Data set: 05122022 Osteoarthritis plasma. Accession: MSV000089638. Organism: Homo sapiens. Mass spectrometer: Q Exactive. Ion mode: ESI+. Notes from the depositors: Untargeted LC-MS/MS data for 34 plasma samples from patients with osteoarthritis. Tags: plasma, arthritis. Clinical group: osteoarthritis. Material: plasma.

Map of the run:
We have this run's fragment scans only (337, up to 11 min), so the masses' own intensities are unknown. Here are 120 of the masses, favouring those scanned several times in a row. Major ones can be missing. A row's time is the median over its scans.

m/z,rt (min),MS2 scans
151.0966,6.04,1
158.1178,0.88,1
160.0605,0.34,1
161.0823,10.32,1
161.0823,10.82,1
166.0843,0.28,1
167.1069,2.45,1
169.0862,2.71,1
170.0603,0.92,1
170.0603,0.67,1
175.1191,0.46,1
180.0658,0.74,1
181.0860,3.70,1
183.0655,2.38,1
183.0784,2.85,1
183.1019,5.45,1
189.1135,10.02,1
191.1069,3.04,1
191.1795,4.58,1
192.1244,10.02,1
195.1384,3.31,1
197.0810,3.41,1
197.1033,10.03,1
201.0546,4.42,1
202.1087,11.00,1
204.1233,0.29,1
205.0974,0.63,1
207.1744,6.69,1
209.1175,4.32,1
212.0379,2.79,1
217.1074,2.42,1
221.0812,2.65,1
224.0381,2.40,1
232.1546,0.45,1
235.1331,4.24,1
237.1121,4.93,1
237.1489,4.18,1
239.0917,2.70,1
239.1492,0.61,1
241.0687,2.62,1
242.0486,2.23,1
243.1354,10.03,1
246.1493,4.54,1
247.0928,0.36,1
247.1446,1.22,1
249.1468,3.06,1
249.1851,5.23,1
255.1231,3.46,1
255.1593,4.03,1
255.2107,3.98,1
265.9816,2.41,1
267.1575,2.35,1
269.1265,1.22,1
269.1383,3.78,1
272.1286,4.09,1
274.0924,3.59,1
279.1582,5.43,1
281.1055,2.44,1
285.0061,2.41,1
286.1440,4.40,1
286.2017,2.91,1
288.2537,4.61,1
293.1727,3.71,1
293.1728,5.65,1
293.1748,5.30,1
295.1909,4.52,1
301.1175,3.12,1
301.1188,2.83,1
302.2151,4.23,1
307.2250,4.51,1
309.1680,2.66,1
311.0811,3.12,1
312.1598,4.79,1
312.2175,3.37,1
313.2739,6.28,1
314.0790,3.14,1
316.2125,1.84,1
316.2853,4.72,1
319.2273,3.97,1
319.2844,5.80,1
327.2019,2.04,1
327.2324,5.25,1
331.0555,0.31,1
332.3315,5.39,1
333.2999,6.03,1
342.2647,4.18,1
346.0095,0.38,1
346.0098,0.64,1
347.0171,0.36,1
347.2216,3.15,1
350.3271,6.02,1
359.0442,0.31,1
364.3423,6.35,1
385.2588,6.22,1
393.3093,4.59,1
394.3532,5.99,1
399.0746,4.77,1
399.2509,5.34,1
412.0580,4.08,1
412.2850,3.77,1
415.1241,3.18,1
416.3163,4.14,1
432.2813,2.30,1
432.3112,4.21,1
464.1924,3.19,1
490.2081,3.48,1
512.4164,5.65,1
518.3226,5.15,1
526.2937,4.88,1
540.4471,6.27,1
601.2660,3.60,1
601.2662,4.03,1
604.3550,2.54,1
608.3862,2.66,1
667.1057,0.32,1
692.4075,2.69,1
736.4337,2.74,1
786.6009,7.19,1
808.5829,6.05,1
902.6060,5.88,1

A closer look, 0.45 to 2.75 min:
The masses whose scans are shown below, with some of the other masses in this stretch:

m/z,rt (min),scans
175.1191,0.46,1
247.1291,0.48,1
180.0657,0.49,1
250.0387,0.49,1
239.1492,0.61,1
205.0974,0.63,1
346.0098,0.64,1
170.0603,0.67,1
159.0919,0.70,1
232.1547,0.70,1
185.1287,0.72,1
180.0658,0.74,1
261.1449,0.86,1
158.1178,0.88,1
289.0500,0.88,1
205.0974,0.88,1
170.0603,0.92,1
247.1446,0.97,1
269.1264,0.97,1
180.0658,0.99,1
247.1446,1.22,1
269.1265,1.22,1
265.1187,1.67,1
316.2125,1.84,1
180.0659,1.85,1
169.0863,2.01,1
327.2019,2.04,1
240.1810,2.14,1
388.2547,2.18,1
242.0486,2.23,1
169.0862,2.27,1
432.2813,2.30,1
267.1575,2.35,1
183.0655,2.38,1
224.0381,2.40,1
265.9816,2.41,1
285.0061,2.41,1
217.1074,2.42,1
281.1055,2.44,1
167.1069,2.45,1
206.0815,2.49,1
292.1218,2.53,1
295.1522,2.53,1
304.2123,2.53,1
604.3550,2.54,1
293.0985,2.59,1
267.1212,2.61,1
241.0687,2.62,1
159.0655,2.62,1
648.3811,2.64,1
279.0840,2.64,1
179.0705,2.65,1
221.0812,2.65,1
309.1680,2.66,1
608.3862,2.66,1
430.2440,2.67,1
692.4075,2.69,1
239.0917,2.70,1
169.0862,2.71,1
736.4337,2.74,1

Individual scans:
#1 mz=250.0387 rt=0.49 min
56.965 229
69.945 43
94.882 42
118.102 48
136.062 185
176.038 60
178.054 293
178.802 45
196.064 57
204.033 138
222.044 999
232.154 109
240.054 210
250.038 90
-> Reads as calcium adduct ion (CaC10H12NO4+). Confidence 0.67.

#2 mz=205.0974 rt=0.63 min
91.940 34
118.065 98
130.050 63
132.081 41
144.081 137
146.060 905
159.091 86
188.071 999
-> Neutral formula C11H12N2O2 ([M+H]+); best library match Tryptophan, SMILES O=C(O)C(N)Cc1c[nH]c2ccccc12. Could also be O=C(O)CNCc1c[nH]c2ccccc12.
Peak assignments: 188.071: C11H10NO2+ loss of NH3; 159.091: C10H11N2+ loss of CH2O2; 146.060: C9H8NO+ loss of C2H5NO; 144.081: C10H10N+ loss of CH3NO2; 132.081: C9H10N+ loss of C2H3NO2; 118.065: C8H8N+ loss of C3H5NO2

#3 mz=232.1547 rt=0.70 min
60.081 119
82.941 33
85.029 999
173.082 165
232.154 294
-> Lipid: CAR 4:0 (C11H21NO4, [M+H]+).
Peak assignments: 232.154: precursor; 173.082: C8H13O4+ loss of C3H9N; 85.029: C4H5O2+; 60.081: C3H10N+

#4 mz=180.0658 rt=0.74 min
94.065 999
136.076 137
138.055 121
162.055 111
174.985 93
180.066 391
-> C9H9NO3, seen as [M+H]+. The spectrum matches 4-Acetamidobenzoic acid, CC(=O)Nc1ccc(C(=O)O)cc1 (MSI level 2). (Benzene and substituted derivatives).
Peak assignments: 180.066: precursor; 162.055: C9H8NO2+ loss of H2O; 138.055: C7H8NO2+ loss of C2H2O; 136.076: C8H10NO+ loss of CO2; 94.065: C6H8N+ loss of C3H2O3

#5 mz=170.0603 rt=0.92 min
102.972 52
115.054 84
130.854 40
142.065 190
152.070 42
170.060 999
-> The ion is C11H8NO+. Possibly formed in the source. Confidence 1.00.
Peak assignments: 170.060: precursor; 142.065: C10H8N+ loss of CO; 115.054: C9H7+ loss of C2HNO

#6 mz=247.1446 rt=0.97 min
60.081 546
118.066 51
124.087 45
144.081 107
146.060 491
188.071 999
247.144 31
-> Putatively Hypaphorine (C14H18N2O2, [M+H]+): C[N+](C)(C)C(Cc1c[nH]c2ccccc12)C(=O)[O-].
Peak assignments: 247.144: precursor; 188.071: C11H10NO2+ loss of C3H9N; 146.060: C9H8NO+; 144.081: C10H10N+; 118.066: C8H8N+ from *c1c[nH]c2ccccc12; 60.081: C3H10N+ protonated trimethylamine

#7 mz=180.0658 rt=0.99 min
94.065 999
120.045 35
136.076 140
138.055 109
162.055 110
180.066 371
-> Neutral formula C9H9NO3 ([M+H]+); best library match 4-Acetamidobenzoic acid, SMILES CC(=O)Nc1ccc(C(=O)O)cc1.
Peak assignments: 180.066: precursor; 162.055: C9H8NO2+ loss of H2O; 138.055: C7H8NO2+ loss of C2H2O; 136.076: C8H10NO+ loss of CO2; 120.045: C7H6NO+ loss of C2H4O2; 94.065: C6H8N+ loss of C3H2O3

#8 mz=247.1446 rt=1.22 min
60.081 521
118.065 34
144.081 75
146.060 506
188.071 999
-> [M+H]+ of Hypaphorine (C14H18N2O2); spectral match. C[N+](C)(C)C(Cc1c[nH]c2ccccc12)C(=O)[O-].
Peak assignments: 188.071: C11H10NO2+ loss of C3H9N; 146.060: C9H8NO+; 144.081: C10H10N+; 118.065: C8H8N+ from *c1c[nH]c2ccccc12; 60.081: C3H10N+ protonated trimethylamine

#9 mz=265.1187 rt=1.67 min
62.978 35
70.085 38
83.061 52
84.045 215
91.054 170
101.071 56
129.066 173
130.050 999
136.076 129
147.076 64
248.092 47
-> [M+H]+ of Phenylacetylglutamine (C13H16N2O4); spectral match. c1ccccc1CC(O)=NC(CCC(=N)O)C(=O)O.
Peak assignments: 248.092: C13H14NO4+ loss of NH3; 147.076: C5H11N2O3+; 136.076: C8H10NO+ from *N=C(O)Cc1ccccc1; 130.050: C5H8NO3+ from *C(CCC(=N)O)C(=O)O; 129.066: C5H9N2O2+; 101.071: C4H9N2O+; 91.054: C7H7+ benzyl/tropylium; 84.045: C4H6NO+; 83.061: C4H7N2+

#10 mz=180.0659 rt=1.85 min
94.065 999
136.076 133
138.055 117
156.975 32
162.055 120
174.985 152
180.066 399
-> Likely 4-Acetamidobenzoic acid, CC(=O)Nc1ccc(C(=O)O)cc1 or a close isomer (C9H9NO3, [M+H]+). Confidence 0.74.
Peak assignments: 180.066: precursor; 162.055: C9H8NO2+ loss of H2O; 138.055: C7H8NO2+ loss of C2H2O; 136.076: C8H10NO+ loss of CO2; 94.065: C6H8N+ loss of C3H2O3
Chance of each structure for C9H9NO3 [M+H]+: 4-Acetamidobenzoic acid, CC(=O)Nc1ccc(C(=O)O)cc1 (0.45); something else (0.55)

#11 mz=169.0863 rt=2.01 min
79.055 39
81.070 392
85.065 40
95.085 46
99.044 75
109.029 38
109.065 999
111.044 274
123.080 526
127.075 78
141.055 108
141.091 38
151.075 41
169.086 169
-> Ion C9H13O3+, likely [M+H]+ of C9H12O3; structure open. Confidence 0.79.
Peak assignments: 169.086: precursor; 151.075: C9H11O2+ loss of H2O; 141.055: C7H9O3+ loss of C2H4; 127.075: C7H11O2+ loss of C2H2O; 123.080: C8H11O+ loss of CH2O2; 111.044: C6H7O2+ loss of C3H6O; 109.065: C7H9O+ loss of C2H4O2; 99.044: C5H7O2+ loss of C4H6O; 95.085: C7H11+ loss of C2H2O3; 85.065: C5H9O+ loss of C4H4O2; 81.070: C6H9+ loss of C3H4O3
Chance of each structure for C9H12O3 [M+H]+: 3-methyl-2-(3-oxobutyl)-2H-furan-5-one, CC(=O)CCC1OC(=O)C=C1C (0.24); CC(=O)CCC1=C(C)COC1=O (in silico) (0.08); 3,5-dimethyl-5-(2-oxopropyl)furan-2-one, CC(=O)CC1(C)C=C(C)C(=O)O1 (0.05); 2-(3-oxobutyl)cyclopentane-1,3-dione, CC(=O)CCC1C(=O)CCC1=O (0.03); something else (0.60)

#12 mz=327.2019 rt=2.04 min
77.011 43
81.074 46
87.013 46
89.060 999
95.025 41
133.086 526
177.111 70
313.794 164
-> heptaethylene glycol, OCCOCCOCCOCCOCCOCCOCCO; C14H30O8, [M+H]+. No standard was run. Confidence 0.95. Class: Organooxygen compounds.
Peak assignments: 133.086: C6H13O3+ from *CCOCCOCCO; 89.060: C4H9O2+ from *CCOCCO
Chance of each structure for C14H30O8 [M+H]+: heptaethylene glycol, OCCOCCOCCOCCOCCOCCOCCO (0.95); something else (0.05)

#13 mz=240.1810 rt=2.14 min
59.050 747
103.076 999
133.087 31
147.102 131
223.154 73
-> Tetraglyme, COCCOCCOCCOCCOC; C10H22O5, [M+NH4]+. No standard was run. Confidence 0.99. Class: Organooxygen compounds.
Peak assignments: 223.154: C10H23O5+ loss of NH3; 147.102: C7H15O3+ from *CCOCCOCCOC; 103.076: C5H11O2+ from *CCOCCOC; 59.050: C3H7O+
Chance of each structure for C10H22O5 [M+NH4]+: Tetraglyme, COCCOCCOCCOCCOC (0.99); something else (0.01)

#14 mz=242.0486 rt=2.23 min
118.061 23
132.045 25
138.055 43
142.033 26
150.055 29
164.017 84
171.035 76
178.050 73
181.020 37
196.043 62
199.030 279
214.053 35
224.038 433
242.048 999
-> Ion C10H12NO4S+, likely [M+H]+ of C10H11NO4S; structure open. Confidence 0.75.
Peak assignments: 242.048: precursor; 224.038: C10H10NO3S+ loss of H2O; 214.053: C9H12NO3S+ loss of CO; 199.030: C8H9NO3S+•; 196.043: C9H10NO2S+ loss of CH2O2; 178.050: C9H8NO3+ loss of CH4OS; 171.035: C7H9NO2S+•; 164.017: C8H6NOS+ loss of C2H6O3; 150.055: C8H8NO2+ loss of C2H4O2S; 142.033: C6H8NOS+; 138.055: C7H8NO2+; 132.045: C8H6NO+

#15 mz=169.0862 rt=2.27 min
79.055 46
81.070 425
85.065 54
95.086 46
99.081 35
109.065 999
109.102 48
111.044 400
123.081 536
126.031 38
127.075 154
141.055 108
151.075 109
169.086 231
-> Ion C9H13O3+, likely [M+H]+ of C9H12O3; structure open. Confidence 0.79.
Peak assignments: 169.086: precursor; 151.075: C9H11O2+ loss of H2O; 141.055: C7H9O3+ loss of C2H4; 127.075: C7H11O2+ loss of C2H2O; 123.081: C8H11O+ loss of CH2O2; 111.044: C6H7O2+ loss of C3H6O; 109.065: C7H9O+ loss of C2H4O2; 95.086: C7H11+ loss of C2H2O3; 85.065: C5H9O+ loss of C4H4O2; 81.070: C6H9+ loss of C3H4O3; 79.055: C6H7+ loss of C3H6O3
Chance of each structure for C9H12O3 [M+H]+: 3-methyl-2-(3-oxobutyl)-2H-furan-5-one, CC(=O)CCC1OC(=O)C=C1C (0.24); CC(=O)CCC1=C(C)COC1=O (in silico) (0.08); 3,5-dimethyl-5-(2-oxopropyl)furan-2-one, CC(=O)CC1(C)C=C(C)C(=O)O1 (0.05); 2-(3-oxobutyl)cyclopentane-1,3-dione, CC(=O)CCC1C(=O)CCC1=O (0.03); something else (0.60)

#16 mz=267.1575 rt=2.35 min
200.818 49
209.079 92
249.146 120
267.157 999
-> Tentative composition C13H24NaO4+. Confidence 0.62.
Peak assignments: 267.157: precursor; 249.146: C13H22NaO3+ loss of H2O; 209.079: C9H14NaO4+ loss of C4H10

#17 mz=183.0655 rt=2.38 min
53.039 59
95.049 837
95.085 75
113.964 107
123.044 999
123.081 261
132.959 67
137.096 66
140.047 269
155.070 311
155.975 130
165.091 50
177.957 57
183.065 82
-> Tentative: Syringaldehyde (C9H10O4, [M+H]+), COc1cc(C=O)cc(OC)c1O, or a close isomer. Compound class: Phenols.
Peak assignments: 183.065: precursor; 155.070: C8H11O3+ loss of CO; 140.047: C7H8O3+•; 123.044: C7H7O2+ loss of C2H4O2; 95.049: C6H7O+ loss of C3H4O3; 53.039: C4H5+

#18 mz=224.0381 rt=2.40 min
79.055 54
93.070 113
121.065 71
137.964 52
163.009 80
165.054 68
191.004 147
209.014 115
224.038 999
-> Ion C10H10NO3S+, likely [M+H]+ of C10H9NO3S; structure open. Confidence 0.89.
Peak assignments: 224.038: precursor; 209.014: C9H7NO3S+•; 191.004: C9H5NO2S+•; 165.054: C9H9O3+ loss of CHNS; 163.009: C8H5NOS+•; 121.065: C8H9O+; 93.070: C7H9+; 79.055: C6H7+
Chance of each structure for C10H9NO3S [M+H]+: COc1ccc2c(c1OC)C(=O)NC2=S (in silico) (0.15); something else (0.85)

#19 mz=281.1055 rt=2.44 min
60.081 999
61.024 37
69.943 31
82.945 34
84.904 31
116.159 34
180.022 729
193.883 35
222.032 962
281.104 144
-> Ion C14H18ClN2O2+, likely [M]+ of C14H18ClN2O2; structure open. Confidence 0.83.
Peak assignments: 281.104: precursor; 222.032: C11H9ClNO2+ loss of C3H9N; 180.022: C9H7ClNO+; 60.081: C3H10N+
Chance of each structure for C14H18ClN2O2 [M]+: C[N+](C)(C)C(Cc1c[nH]c2ccc(Cl)cc12)C(=O)O (in silico) (0.07); C[N+](C)(C)C(Cc1c[nH]c2c(Cl)cccc12)C(=O)O (in silico) (0.05); something else (0.88)

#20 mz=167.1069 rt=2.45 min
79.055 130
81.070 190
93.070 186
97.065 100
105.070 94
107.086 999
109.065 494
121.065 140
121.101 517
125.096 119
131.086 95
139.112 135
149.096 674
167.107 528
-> The ion is C10H15O2+. Confidence 1.00.
Peak assignments: 167.107: precursor; 149.096: C10H13O+ loss of H2O; 139.112: C9H15O+ loss of CO; 131.086: C10H11+ loss of 2 H2O; 125.096: C8H13O+ loss of C2H2O; 121.101: C9H13+ loss of CH2O2; 121.065: C8H9O+ loss of C2H6O; 109.065: C7H9O+ loss of C3H6O; 107.086: C8H11+ loss of C2H4O2; 105.070: C8H9+ loss of C2H6O2; 97.065: C6H9O+ loss of C4H6O; 93.070: C7H9+ loss of C3H6O2; 81.070: C6H9+ loss of C4H6O2; 79.055: C6H7+ loss of C4H8O2

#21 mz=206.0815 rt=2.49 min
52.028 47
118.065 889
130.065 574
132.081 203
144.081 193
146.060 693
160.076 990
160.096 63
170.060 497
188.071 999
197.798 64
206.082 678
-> [M+H]+, C11H11NO3, O=C(O)C(O)Cc1c[nH]c2ccccc12, Indolelactic acid [level 2]. Compound class: Organoheterocyclic compounds / Indoles and derivatives.
Peak assignments: 206.082: precursor; 188.071: C11H10NO2+ loss of H2O; 170.060: C11H8NO+ loss of 2 H2O; 160.076: C10H10NO+ loss of CH2O2; 146.060: C9H8NO+ loss of C2H4O2; 144.081: C10H10N+ loss of CH2O3; 132.081: C9H10N+ from *Cc1c[nH]c2ccccc12; 130.065: C9H8N+ indolylmethyl (quinolinium); 118.065: C8H8N+ from *c1c[nH]c2ccccc12

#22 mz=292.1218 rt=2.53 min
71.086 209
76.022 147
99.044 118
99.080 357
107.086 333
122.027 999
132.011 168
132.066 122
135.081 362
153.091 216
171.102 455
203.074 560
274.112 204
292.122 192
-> Ion C12H22NO5S+, likely [M+H]+ of C12H21NO5S; structure open. Confidence 0.96. Class: Carboxylic acids and derivatives.
Peak assignments: 292.122: precursor; 274.112: C12H20NO4S+ loss of H2O; 203.074: C9H15O3S+ loss of C3H7NO2; 171.102: C9H15O3+; 153.091: C9H13O2+; 135.081: C9H11O+; 132.066: C5H10NO3+; 132.011: C4H6NO2S+; 122.027: C3H8NO2S+; 107.086: C8H11+; 99.080: C6H11O+; 99.044: C5H7O2+; 76.022: C2H6NS+; 71.086: C5H11+

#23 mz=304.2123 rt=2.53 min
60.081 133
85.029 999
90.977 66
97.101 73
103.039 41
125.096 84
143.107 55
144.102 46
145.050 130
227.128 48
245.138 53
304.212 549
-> CAR 8:0;O, C15H29NO5, [M+H]+; acylcarnitine by its class-specific fragments.
Peak assignments: 304.212: precursor; 245.138: C12H21O5+ loss of C3H9N; 227.128: C12H19O4+; 145.050: C6H9O4+; 144.102: C7H14NO2+; 143.107: C8H15O2+; 125.096: C8H13O+; 103.039: C4H7O3+; 97.101: C7H13+; 85.029: C4H5O2+; 60.081: C3H10N+

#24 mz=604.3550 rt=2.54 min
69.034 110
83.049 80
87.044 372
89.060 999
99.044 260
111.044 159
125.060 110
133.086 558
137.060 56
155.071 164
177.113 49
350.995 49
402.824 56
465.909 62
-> Ion C26H54NO14+, likely [M+NH4]+ of C26H50O14; structure open. Confidence 0.92.
Peak assignments: 177.113: C8H17O4+; 155.071: C8H11O3+; 137.060: C8H9O2+; 133.086: C6H13O3+; 125.060: C7H9O2+; 111.044: C6H7O2+; 99.044: C5H7O2+; 89.060: C4H9O2+; 87.044: C4H7O2+; 83.049: C5H7O+; 69.034: C4H5O+
Chance of each structure for C26H50O14 [M+NH4]+: OCCOCCOCCOCCOCCOC1COC2C(OCCOCCOCCOCCOCCO)COC12 (in silico) (0.11); OCCOCCOCCOCCOCCOCCOC1COC2C(OCCOCCOCCOCCO)COC12 (in silico) (0.04); something else (0.85)

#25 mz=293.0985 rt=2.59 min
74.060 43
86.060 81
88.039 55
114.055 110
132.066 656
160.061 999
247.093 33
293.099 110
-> Putatively EDTA (C10H16N2O8, [M+H]+): O=C(O)CN(CCN(CC(=O)O)CC(=O)O)CC(=O)O.
Peak assignments: 293.099: precursor; 247.093: C9H15N2O6+ loss of CH2O2; 160.061: C6H10NO4+ from *CCN(CC(=O)O)CC(=O)O; 132.066: C5H10NO3+; 114.055: C5H8NO2+; 88.039: C3H6NO2+; 86.060: C4H8NO+; 74.060: C3H8NO+

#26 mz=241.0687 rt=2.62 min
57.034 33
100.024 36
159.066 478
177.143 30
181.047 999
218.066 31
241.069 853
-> triacetin, CC(=O)OCC(COC(C)=O)OC(C)=O; C9H14O6, [M+Na]+. No standard was run. Confidence 0.93. Class: Glycerolipids.
Peak assignments: 241.069: precursor; 181.047: C7H10NaO4+ loss of C2H4O2; 159.066: C7H11O4+ loss of C2H3NaO2
Chance of each structure for C9H14O6 [M+Na]+: triacetin, CC(=O)OCC(COC(C)=O)OC(C)=O (0.93); something else (0.07)

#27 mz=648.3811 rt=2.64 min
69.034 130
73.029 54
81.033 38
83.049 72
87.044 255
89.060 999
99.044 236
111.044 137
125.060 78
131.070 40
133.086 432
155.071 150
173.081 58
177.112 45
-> Ion C28H58NO15+, likely [M+NH4]+ of C28H54O15; structure open. Confidence 0.94.
Peak assignments: 177.112: C8H17O4+; 173.081: C8H13O4+; 155.071: C8H11O3+; 133.086: C6H13O3+; 125.060: C7H9O2+; 111.044: C6H7O2+; 99.044: C5H7O2+; 89.060: C4H9O2+; 87.044: C4H7O2+; 83.049: C5H7O+; 73.029: C3H5O2+; 69.034: C4H5O+
Chance of each structure for C28H54O15 [M+NH4]+: OCCOCCOCCOCCOCCOCCOC1COC2C(OCCOCCOCCOCCOCCO)COC12 (in silico) (0.14); something else (0.86)

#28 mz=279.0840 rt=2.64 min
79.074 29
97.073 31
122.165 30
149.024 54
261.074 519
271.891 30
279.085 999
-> Tentative composition C12H16NaO6+. Confidence 0.87.
Peak assignments: 279.085: precursor; 261.074: C12H14NaO5+ loss of H2O; 149.024: C8H5O3+

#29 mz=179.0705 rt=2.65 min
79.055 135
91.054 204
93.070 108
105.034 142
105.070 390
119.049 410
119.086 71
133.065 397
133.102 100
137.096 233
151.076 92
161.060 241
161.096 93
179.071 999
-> The ion is C10H11O3+. Confidence 1.00.
Peak assignments: 179.071: precursor; 161.060: C10H9O2+ loss of H2O; 151.076: C9H11O2+ loss of CO; 133.065: C9H9O+ loss of CH2O2; 119.049: C8H7O+ loss of C2H4O2; 105.070: C8H9+ loss of C2H2O3; 105.034: C7H5O+ loss of C3H6O2; 93.070: C7H9+ loss of C3H2O3; 91.054: C7H7+ loss of C3H4O3; 79.055: C6H7+

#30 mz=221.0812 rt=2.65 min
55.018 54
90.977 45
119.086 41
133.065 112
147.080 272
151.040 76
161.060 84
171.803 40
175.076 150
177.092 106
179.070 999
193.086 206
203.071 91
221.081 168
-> The ion is C12H13O4+. Confidence 1.00.
Peak assignments: 221.081: precursor; 203.071: C12H11O3+ loss of H2O; 193.086: C11H13O3+ loss of CO; 179.070: C10H11O3+ loss of C2H2O; 177.092: C11H13O2+ loss of CO2; 175.076: C11H11O2+ loss of CH2O2; 161.060: C10H9O2+ loss of C2H4O2; 151.040: C8H7O3+ loss of C4H6O; 147.080: C10H11O+ loss of C2H2O3; 133.065: C9H9O+ loss of C3H4O3; 119.086: C9H11+; 55.018: C3H3O+

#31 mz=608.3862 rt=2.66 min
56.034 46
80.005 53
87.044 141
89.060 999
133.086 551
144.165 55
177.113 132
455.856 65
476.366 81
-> HO-PEG13-OH, OCCOCCOCCOCCOCCOCCOCCOCCOCCOCCOCCOCCOCCO; C26H54O14, [M+NH4]+. No standard was run. Confidence 0.96.
Peak assignments: 177.113: C8H17O4+ from *CCOCCOCCOCCO; 133.086: C6H13O3+ from *CCOCCOCCO; 89.060: C4H9O2+ from *CCOCCO; 87.044: C4H7O2+
Chance of each structure for C26H54O14 [M+NH4]+: HO-PEG13-OH, OCCOCCOCCOCCOCCOCCOCCOCCOCCOCCOCCOCCOCCO (0.96); something else (0.04)

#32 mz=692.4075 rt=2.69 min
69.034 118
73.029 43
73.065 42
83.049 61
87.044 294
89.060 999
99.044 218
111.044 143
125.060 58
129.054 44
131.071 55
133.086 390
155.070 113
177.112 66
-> Ion C30H62NO16+, likely [M+NH4]+ of C30H58O16; structure open. Confidence 0.95.
Peak assignments: 177.112: C8H17O4+; 155.070: C8H11O3+; 133.086: C6H13O3+; 131.071: C6H11O3+; 129.054: C6H9O3+; 125.060: C7H9O2+; 111.044: C6H7O2+; 99.044: C5H7O2+; 89.060: C4H9O2+; 87.044: C4H7O2+; 83.049: C5H7O+; 73.065: C4H9O+; 73.029: C3H5O2+; 69.034: C4H5O+

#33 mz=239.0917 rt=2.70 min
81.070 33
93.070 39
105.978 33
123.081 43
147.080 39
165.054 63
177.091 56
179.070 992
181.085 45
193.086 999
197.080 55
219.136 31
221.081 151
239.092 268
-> Ion C12H15O5+, likely [M+H]+ of C12H14O5; structure open. Confidence 0.95.
Peak assignments: 239.092: precursor; 221.081: C12H13O4+ loss of H2O; 193.086: C11H13O3+ loss of CH2O2; 179.070: C10H11O3+ loss of C2H4O2; 177.091: C11H13O2+ loss of CH2O3; 165.054: C9H9O3+ loss of C3H6O2; 123.081: C8H11O+
Chance of each structure for C12H14O5 [M+H]+: 3-carboxy-4-methyl-5-propylene-2-furanpropanoic acid, CC=Cc1oc(CCC(=O)O)c(C(=O)O)c1C (0.19); 3,4-dimethyl-5-carboxyethyl-2-furanacrylic acid, Cc1c(C=CC(=O)O)oc(CCC(=O)O)c1C (0.14); CC1=CC(=O)C(CC(=O)O)(CC(=O)O)C(C)=C1 (0.04); CC1=CC=C(C)C(CC(=O)O)(CC(=O)O)C1=O (0.03); something else (0.60)

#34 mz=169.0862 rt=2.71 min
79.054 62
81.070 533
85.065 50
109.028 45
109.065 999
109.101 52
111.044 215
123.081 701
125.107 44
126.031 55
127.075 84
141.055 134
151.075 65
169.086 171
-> Ion C9H13O3+, likely [M+H]+ of C9H12O3; structure open. Confidence 0.79.
Peak assignments: 169.086: precursor; 151.075: C9H11O2+ loss of H2O; 141.055: C7H9O3+ loss of C2H4; 127.075: C7H11O2+ loss of C2H2O; 123.081: C8H11O+ loss of CH2O2; 111.044: C6H7O2+ loss of C3H6O; 109.065: C7H9O+ loss of C2H4O2; 109.028: C6H5O2+ loss of C3H8O; 85.065: C5H9O+ loss of C4H4O2; 81.070: C6H9+ loss of C3H4O3; 79.054: C6H7+ loss of C3H6O3
Chance of each structure for C9H12O3 [M+H]+: 3-methyl-2-(3-oxobutyl)-2H-furan-5-one, CC(=O)CCC1OC(=O)C=C1C (0.24); CC(=O)CCC1=C(C)COC1=O (in silico) (0.08); 3,5-dimethyl-5-(2-oxopropyl)furan-2-one, CC(=O)CC1(C)C=C(C)C(=O)O1 (0.05); 2-(3-oxobutyl)cyclopentane-1,3-dione, CC(=O)CCC1C(=O)CCC1=O (0.03); something else (0.60)

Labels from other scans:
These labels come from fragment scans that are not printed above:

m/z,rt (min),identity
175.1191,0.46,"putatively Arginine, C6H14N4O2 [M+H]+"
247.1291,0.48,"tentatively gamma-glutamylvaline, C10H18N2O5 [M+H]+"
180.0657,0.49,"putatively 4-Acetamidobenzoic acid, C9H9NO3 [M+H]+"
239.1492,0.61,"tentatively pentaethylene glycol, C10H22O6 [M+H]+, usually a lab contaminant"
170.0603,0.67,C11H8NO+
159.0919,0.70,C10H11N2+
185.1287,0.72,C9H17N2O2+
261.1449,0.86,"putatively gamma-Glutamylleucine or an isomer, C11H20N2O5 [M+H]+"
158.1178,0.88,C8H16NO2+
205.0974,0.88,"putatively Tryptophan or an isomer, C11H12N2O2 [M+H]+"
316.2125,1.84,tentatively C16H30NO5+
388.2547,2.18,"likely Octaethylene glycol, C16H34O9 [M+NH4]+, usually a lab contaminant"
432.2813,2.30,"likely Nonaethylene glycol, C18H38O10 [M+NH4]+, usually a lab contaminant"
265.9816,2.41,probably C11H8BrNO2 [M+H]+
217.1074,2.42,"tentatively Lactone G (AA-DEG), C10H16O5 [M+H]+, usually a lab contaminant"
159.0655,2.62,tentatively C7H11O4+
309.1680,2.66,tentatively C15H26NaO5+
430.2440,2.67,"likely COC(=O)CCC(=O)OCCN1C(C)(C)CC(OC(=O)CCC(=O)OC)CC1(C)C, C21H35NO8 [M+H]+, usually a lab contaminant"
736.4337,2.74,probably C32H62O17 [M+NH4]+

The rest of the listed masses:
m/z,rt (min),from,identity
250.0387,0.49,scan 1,probably a calcium adduct ion
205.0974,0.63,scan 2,"putatively Tryptophan or an isomer, C11H12N2O2 [M+H]+"
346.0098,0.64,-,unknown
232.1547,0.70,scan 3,"CAR 4:0, C11H21NO4 [M+H]+"
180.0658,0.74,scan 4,"putatively 4-Acetamidobenzoic acid, C9H9NO3 [M+H]+"
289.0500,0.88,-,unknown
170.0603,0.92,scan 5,C11H8NO+
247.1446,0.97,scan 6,"putatively Hypaphorine, C14H18N2O2 [M+H]+"
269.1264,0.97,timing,probably [M+Na]+ of the molecule that gives 247.1446 (putatively Hypaphorine)
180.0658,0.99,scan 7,"putatively 4-Acetamidobenzoic acid, C9H9NO3 [M+H]+"
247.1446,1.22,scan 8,"putatively Hypaphorine, C14H18N2O2 [M+H]+"
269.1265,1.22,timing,probably [M+Na]+ of the molecule that gives 247.1446 (putatively Hypaphorine)
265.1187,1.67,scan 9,"putatively Phenylacetylglutamine, C13H16N2O4 [M+H]+"
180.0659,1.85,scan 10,"likely 4-Acetamidobenzoic acid or an isomer, C9H9NO3 [M+H]+"
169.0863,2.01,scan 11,probably C9H12O3 [M+H]+
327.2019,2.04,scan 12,"heptaethylene glycol, C14H30O8 [M+H]+, usually a lab contaminant"
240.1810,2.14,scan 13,"Tetraglyme, C10H22O5 [M+NH4]+, usually a lab contaminant"
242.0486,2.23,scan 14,probably C10H11NO4S [M+H]+
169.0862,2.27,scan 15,probably C9H12O3 [M+H]+
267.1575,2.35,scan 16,tentatively C13H24NaO4+
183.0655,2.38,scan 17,"tentatively Syringaldehyde or an isomer, C9H10O4 [M+H]+"
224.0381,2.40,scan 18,probably C10H9NO3S [M+H]+
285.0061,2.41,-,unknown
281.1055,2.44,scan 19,probably C14H18ClN2O2 [M]+
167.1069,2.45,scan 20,C10H15O2+
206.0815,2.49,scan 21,"putatively Indolelactic acid, C11H11NO3 [M+H]+"
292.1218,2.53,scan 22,probably C12H21NO5S [M+H]+
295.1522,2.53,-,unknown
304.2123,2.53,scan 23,"CAR 8:0;O, C15H29NO5 [M+H]+"
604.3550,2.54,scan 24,probably C26H50O14 [M+NH4]+
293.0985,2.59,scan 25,"putatively EDTA, C10H16N2O8 [M+H]+, usually a lab contaminant"
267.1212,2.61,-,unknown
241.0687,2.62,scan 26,"triacetin, C9H14O6 [M+Na]+"
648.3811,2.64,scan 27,probably C28H54O15 [M+NH4]+
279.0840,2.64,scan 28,tentatively C12H16NaO6+
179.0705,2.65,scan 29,C10H11O3+
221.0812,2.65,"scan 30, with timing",probably [M+H-H2O]+ of the molecule that gives 239.0917 (C12H14O5)
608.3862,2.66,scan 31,"HO-PEG13-OH, C26H54O14 [M+NH4]+, usually a lab contaminant"
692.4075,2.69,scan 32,probably C30H58O16 [M+NH4]+
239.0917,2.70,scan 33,probably C12H14O5 [M+H]+
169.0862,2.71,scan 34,probably C9H12O3 [M+H]+

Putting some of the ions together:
- At 0.97 min, 2 masses probably come from one molecule, putatively Hypaphorine (C14H18N2O2): 247.1446 [M+H]+ and 269.1264 [M+Na]+.
- At 1.22 min, 2 masses probably come from one molecule, putatively Hypaphorine (C14H18N2O2): 247.1446 [M+H]+ and 269.1265 [M+Na]+.
- At 2.70 min, 2 masses probably come from one molecule, C12H14O5: 239.0917 [M+H]+ and 221.0812 [M+H-H2O]+.